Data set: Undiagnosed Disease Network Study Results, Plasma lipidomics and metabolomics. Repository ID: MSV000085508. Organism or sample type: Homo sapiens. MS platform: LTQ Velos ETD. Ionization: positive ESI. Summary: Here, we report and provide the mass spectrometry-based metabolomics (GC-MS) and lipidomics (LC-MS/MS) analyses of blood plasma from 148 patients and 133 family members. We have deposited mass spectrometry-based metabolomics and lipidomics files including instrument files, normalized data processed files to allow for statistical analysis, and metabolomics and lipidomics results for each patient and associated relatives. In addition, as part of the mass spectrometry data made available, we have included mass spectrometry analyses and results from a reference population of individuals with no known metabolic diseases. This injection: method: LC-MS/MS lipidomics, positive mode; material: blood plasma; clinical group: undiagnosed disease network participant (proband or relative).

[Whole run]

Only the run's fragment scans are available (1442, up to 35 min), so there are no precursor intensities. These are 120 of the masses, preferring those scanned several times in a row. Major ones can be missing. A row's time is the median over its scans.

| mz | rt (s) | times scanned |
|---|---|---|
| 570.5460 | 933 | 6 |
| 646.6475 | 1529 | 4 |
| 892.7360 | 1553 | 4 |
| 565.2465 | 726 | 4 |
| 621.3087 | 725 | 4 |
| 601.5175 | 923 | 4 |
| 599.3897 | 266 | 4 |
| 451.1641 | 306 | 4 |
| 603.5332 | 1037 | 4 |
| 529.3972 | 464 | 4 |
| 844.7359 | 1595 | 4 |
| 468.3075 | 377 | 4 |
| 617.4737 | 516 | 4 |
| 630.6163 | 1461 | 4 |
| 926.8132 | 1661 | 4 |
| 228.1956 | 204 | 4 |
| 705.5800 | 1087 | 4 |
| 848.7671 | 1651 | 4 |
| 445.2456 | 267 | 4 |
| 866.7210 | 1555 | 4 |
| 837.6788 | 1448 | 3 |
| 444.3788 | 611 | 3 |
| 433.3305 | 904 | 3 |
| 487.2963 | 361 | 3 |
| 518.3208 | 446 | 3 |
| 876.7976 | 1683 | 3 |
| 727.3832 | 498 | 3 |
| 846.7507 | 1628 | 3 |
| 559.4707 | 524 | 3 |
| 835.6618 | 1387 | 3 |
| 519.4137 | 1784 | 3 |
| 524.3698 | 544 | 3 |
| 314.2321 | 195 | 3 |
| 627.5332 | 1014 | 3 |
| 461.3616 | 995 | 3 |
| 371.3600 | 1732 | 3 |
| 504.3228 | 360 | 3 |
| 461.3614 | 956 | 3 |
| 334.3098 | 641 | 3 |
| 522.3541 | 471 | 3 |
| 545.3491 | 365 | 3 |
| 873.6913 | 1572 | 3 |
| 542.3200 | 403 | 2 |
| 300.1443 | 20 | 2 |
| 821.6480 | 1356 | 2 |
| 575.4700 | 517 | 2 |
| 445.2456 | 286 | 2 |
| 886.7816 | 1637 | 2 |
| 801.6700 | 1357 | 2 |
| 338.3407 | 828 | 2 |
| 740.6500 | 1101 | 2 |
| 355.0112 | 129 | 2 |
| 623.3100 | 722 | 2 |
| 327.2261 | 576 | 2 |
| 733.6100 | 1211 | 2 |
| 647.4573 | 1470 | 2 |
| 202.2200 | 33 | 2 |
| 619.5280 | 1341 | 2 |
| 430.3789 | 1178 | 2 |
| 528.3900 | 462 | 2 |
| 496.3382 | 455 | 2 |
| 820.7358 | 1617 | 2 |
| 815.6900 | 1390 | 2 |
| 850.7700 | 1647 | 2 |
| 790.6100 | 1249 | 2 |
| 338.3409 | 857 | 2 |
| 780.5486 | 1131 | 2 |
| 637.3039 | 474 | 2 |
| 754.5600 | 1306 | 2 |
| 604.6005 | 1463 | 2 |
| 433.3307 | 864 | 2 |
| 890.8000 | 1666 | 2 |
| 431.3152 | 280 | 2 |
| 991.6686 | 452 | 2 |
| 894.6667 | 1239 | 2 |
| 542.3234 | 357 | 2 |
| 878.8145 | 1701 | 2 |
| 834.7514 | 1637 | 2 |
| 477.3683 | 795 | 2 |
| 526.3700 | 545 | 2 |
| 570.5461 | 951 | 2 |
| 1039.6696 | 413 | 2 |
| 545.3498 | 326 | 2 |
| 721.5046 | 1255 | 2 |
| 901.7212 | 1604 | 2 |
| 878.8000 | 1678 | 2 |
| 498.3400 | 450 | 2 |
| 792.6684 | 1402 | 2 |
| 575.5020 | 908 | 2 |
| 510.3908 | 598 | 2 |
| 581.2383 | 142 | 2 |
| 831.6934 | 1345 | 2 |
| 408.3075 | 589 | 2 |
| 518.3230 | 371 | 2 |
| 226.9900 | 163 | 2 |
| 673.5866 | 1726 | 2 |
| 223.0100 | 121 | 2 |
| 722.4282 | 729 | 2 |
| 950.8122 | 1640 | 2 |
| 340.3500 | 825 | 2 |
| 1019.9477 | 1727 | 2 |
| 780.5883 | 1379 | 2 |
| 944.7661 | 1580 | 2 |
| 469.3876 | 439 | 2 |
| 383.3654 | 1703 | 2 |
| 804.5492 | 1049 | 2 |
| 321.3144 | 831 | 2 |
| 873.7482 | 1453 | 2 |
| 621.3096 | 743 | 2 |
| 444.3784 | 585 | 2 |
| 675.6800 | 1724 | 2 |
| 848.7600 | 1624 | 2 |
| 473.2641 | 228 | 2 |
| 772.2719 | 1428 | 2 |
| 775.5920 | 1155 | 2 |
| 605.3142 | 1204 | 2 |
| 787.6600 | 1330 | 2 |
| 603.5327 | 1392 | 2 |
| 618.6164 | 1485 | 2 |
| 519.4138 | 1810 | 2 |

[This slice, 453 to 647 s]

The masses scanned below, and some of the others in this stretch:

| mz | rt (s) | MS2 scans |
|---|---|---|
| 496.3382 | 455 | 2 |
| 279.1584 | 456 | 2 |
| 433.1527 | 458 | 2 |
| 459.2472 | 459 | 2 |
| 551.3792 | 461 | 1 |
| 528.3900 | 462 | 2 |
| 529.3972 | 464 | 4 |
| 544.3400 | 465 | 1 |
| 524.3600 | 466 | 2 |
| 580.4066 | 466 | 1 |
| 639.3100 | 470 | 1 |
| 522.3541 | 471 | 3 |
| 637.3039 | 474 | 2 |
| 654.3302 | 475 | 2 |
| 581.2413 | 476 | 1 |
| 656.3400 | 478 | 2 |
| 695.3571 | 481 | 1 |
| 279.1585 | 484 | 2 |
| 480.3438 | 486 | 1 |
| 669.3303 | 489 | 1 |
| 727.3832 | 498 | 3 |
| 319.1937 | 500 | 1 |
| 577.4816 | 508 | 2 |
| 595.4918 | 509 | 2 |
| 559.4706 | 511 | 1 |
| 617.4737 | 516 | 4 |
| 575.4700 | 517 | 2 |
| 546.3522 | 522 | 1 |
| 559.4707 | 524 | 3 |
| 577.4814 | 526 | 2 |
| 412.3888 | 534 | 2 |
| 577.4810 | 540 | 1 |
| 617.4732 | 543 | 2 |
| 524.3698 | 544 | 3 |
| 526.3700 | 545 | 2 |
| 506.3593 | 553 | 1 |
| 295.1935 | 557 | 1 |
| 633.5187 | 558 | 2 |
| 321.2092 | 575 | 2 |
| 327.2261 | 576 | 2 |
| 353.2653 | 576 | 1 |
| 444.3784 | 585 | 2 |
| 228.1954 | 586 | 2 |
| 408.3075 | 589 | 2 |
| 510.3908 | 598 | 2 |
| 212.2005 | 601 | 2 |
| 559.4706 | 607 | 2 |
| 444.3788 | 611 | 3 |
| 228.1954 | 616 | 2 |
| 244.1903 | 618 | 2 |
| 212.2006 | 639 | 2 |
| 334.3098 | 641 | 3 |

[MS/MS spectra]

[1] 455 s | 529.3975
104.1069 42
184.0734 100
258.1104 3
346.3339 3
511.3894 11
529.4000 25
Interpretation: Neutral losses: H2O to 511.3894. Fragments with one fitting formula: 104.1069 C5H14NO+. Ranked ion formulas (unconfirmed): C25H58N2O7P+ 0.34.

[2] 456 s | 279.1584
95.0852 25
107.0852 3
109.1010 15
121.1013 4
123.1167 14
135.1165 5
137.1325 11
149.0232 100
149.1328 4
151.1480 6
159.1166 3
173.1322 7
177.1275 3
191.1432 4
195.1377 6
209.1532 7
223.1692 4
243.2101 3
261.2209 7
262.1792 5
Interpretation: Likely formula C16H22O4 ([M+H]+, ion C16H23O4+). (p = 0.98)

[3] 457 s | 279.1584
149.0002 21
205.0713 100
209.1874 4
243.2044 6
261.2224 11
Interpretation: Composition C16H23O4+; not identified further. A better scan would help confirm this. Much of the strong signal is not assigned to this ion.

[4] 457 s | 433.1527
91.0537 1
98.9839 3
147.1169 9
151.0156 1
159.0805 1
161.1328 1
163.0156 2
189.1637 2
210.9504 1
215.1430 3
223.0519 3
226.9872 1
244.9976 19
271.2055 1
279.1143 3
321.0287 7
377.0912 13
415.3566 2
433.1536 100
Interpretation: Neutral losses: C4H8 to 377.0912. Fragments with one fitting formula: 147.1169 C11H15+. Ranked ion formulas (unconfirmed): C24H27NaO4P+ 0.13.

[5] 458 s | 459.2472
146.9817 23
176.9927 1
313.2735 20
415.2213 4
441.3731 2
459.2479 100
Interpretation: Tentatively C=COP(=O)(O)OCC(O)COC(=O)CCCCCCCCCCCCCCC or a related isomer (C21H41O7P, [M+Na]+). (p = 0.51). Class: Glycerophospholipids.
Possible structures for C21H41O7P [M+Na]+ (probability):
  0.25 C=COP(=O)(O)OCC(O)COC(=O)CCCCCCCCCCCCCCC
  0.10 CCCCCCCCCCCCCCCC(=O)OCC(O)COP1(=O)OCCO1 (in silico)
  0.65 other

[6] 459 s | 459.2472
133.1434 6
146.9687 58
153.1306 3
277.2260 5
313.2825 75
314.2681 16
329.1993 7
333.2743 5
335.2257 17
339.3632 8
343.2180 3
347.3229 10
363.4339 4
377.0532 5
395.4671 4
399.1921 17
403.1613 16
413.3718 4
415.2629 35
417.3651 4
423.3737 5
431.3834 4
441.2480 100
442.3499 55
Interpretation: Best ion formula, uncertain: C21H41NaO7P+. A better scan would help confirm this.

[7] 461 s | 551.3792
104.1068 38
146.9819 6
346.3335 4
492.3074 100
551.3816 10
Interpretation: Neutral losses: C3H9N to 492.3074. Fragments with one fitting formula: 104.1068 C5H14NO+.

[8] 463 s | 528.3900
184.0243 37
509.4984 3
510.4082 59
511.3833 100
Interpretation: Best ion formula, uncertain: C29H54NO7+. A better scan would help confirm this.

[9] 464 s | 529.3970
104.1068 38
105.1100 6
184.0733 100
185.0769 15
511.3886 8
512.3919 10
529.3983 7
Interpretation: Fragments with one fitting formula: 104.1068 C5H14NO+. Ranked ion formulas (unconfirmed): C25H58N2O7P+ 0.26.

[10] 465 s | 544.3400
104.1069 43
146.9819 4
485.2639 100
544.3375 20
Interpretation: Probably LPC 20:4, C28H50NO7P, as [M+H]+. (p = 0.87)

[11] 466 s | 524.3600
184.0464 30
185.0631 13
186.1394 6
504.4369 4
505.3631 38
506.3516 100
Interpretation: Neutral losses: H2O to 506.3516. Best ion formula, uncertain: C26H53NO7P+. What was isolated is the M+2 isotope of that ion.

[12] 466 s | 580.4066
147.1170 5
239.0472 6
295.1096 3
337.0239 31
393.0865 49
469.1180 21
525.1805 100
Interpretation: Best ion formula, uncertain: C28H59N3O7P+. A better scan would help confirm this. Much of the strong signal is not assigned to this ion.

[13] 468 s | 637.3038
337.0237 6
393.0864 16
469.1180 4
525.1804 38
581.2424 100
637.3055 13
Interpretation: Neutral losses: C4H8 to 581.2424. Best ion formula, uncertain: C33H51O8P2+. Another ion of the same compound would help confirm this. (p = 0.71)

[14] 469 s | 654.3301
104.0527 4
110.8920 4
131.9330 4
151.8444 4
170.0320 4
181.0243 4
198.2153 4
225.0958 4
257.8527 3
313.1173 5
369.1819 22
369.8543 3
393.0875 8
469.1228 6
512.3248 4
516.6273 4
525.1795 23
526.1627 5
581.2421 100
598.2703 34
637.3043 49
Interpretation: Neutral losses: NH3 to 637.3043, C4H8 to 598.2703. Best ion formula, uncertain: C33H54NO8P2+. (p = 0.58)

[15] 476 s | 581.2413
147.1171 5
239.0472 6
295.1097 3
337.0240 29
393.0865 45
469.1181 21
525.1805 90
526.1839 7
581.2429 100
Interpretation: Neutral losses: C4H8 to 525.1805. Fragments with one fitting formula: 147.1171 C11H15+.

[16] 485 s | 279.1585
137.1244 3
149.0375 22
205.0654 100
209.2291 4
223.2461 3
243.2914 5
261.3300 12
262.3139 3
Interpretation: Composition C16H23O4+; not identified further. A better scan would help confirm this. Much of the strong signal is not assigned to this ion.

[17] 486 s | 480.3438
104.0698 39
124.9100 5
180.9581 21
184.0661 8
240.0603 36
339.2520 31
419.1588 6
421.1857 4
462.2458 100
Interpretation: Composition C24H51NO6P+; not identified further. A better scan would help confirm this.

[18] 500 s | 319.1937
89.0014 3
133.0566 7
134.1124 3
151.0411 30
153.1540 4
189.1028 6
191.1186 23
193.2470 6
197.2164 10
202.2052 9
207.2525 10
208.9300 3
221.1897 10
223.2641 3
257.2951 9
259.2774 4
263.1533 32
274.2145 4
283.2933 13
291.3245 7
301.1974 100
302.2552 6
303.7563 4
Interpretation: Best ion formula, uncertain: C15H28NO6+. What was isolated is the M+1 isotope of that ion.

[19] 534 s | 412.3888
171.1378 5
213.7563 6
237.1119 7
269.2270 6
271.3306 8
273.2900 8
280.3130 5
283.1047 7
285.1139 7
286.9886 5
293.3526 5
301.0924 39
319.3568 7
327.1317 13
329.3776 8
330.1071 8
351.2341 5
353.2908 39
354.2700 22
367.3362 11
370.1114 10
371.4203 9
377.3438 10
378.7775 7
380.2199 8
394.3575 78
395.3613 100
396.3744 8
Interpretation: Best ion formula, uncertain: C24H50N3O2+.

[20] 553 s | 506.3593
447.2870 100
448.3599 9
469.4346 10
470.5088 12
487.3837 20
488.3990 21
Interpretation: Neutral losses: C3H9N to 447.2870. Composition C26H53NO6P+; not identified further. (p = 0.97) Class: Glycerophospholipids. A better scan would help confirm this.

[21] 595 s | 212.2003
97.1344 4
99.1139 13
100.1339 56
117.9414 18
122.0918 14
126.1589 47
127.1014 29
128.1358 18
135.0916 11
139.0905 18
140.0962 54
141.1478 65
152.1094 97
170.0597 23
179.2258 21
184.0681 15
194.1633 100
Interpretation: Best ion formula, uncertain: C13H26NO+. Much of the strong signal is not assigned to this ion.

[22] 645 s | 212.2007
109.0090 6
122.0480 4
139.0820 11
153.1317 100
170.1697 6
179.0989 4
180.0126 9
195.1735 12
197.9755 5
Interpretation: Best ion formula, uncertain: C13H26NO+. Much of the strong signal is not assigned to this ion.

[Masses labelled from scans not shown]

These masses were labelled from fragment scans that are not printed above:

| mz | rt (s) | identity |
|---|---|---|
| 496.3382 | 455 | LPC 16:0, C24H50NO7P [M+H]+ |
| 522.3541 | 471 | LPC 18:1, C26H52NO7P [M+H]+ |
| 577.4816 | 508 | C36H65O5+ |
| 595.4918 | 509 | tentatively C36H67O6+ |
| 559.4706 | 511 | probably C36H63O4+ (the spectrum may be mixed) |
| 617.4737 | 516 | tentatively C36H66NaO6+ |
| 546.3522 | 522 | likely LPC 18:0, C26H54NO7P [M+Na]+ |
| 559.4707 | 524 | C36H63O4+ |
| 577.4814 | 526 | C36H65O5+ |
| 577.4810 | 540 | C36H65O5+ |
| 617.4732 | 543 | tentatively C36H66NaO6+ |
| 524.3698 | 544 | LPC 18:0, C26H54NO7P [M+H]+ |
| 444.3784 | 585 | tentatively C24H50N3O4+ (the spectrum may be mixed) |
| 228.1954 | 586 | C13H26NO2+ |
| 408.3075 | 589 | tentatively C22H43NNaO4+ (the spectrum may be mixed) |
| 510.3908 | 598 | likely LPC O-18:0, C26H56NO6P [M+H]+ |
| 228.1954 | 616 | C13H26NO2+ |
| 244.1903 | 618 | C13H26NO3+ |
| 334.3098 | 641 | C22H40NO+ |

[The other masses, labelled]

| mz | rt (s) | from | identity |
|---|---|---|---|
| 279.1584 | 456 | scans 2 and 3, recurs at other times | probably C16H22O4 [M+H]+ (perhaps background, or a peak's tail) |
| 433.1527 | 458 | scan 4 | unlabelled |
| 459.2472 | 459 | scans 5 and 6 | tentatively C=COP(=O)(O)OCC(O)COC(=O)CCCCCCCCCCCCCCC or an isomer, C21H41O7P [M+Na]+ |
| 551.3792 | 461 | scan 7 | unlabelled |
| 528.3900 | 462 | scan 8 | tentatively C29H54NO7+ |
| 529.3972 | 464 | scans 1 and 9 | unlabelled |
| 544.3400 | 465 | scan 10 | likely LPC 20:4, C28H50NO7P [M+H]+ |
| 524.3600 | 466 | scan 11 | perhaps an isotope peak of C26H53NO7P+ |
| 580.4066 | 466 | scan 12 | tentatively C28H59N3O7P+ (the spectrum may be mixed) |
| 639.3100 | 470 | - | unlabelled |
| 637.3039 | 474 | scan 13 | tentatively C33H51O8P2+ |
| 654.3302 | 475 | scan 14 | tentatively C33H54NO8P2+ |
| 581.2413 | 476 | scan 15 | unlabelled |
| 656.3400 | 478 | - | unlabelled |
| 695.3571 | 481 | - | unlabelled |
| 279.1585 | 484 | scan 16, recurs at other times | probably C16H23O4+ (the spectrum may be mixed) (perhaps background, or a peak's tail) |
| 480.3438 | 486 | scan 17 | probably C24H51NO6P+ |
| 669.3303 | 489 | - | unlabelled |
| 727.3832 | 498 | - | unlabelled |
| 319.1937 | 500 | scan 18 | perhaps an isotope peak of C15H28NO6+ |
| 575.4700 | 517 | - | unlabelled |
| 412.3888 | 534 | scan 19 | tentatively C24H50N3O2+ |
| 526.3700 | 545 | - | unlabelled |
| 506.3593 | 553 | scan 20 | probably C26H53NO6P+ |
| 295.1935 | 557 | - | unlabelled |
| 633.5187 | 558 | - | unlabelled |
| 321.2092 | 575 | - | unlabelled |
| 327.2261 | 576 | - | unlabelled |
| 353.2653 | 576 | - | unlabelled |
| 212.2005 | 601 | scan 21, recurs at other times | tentatively C13H26NO+ (the spectrum may be mixed) (perhaps background, or a peak's tail) |
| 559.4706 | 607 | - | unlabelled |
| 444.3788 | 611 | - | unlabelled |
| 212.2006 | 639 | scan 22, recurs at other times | tentatively C13H26NO+ (the spectrum may be mixed) (perhaps background, or a peak's tail) |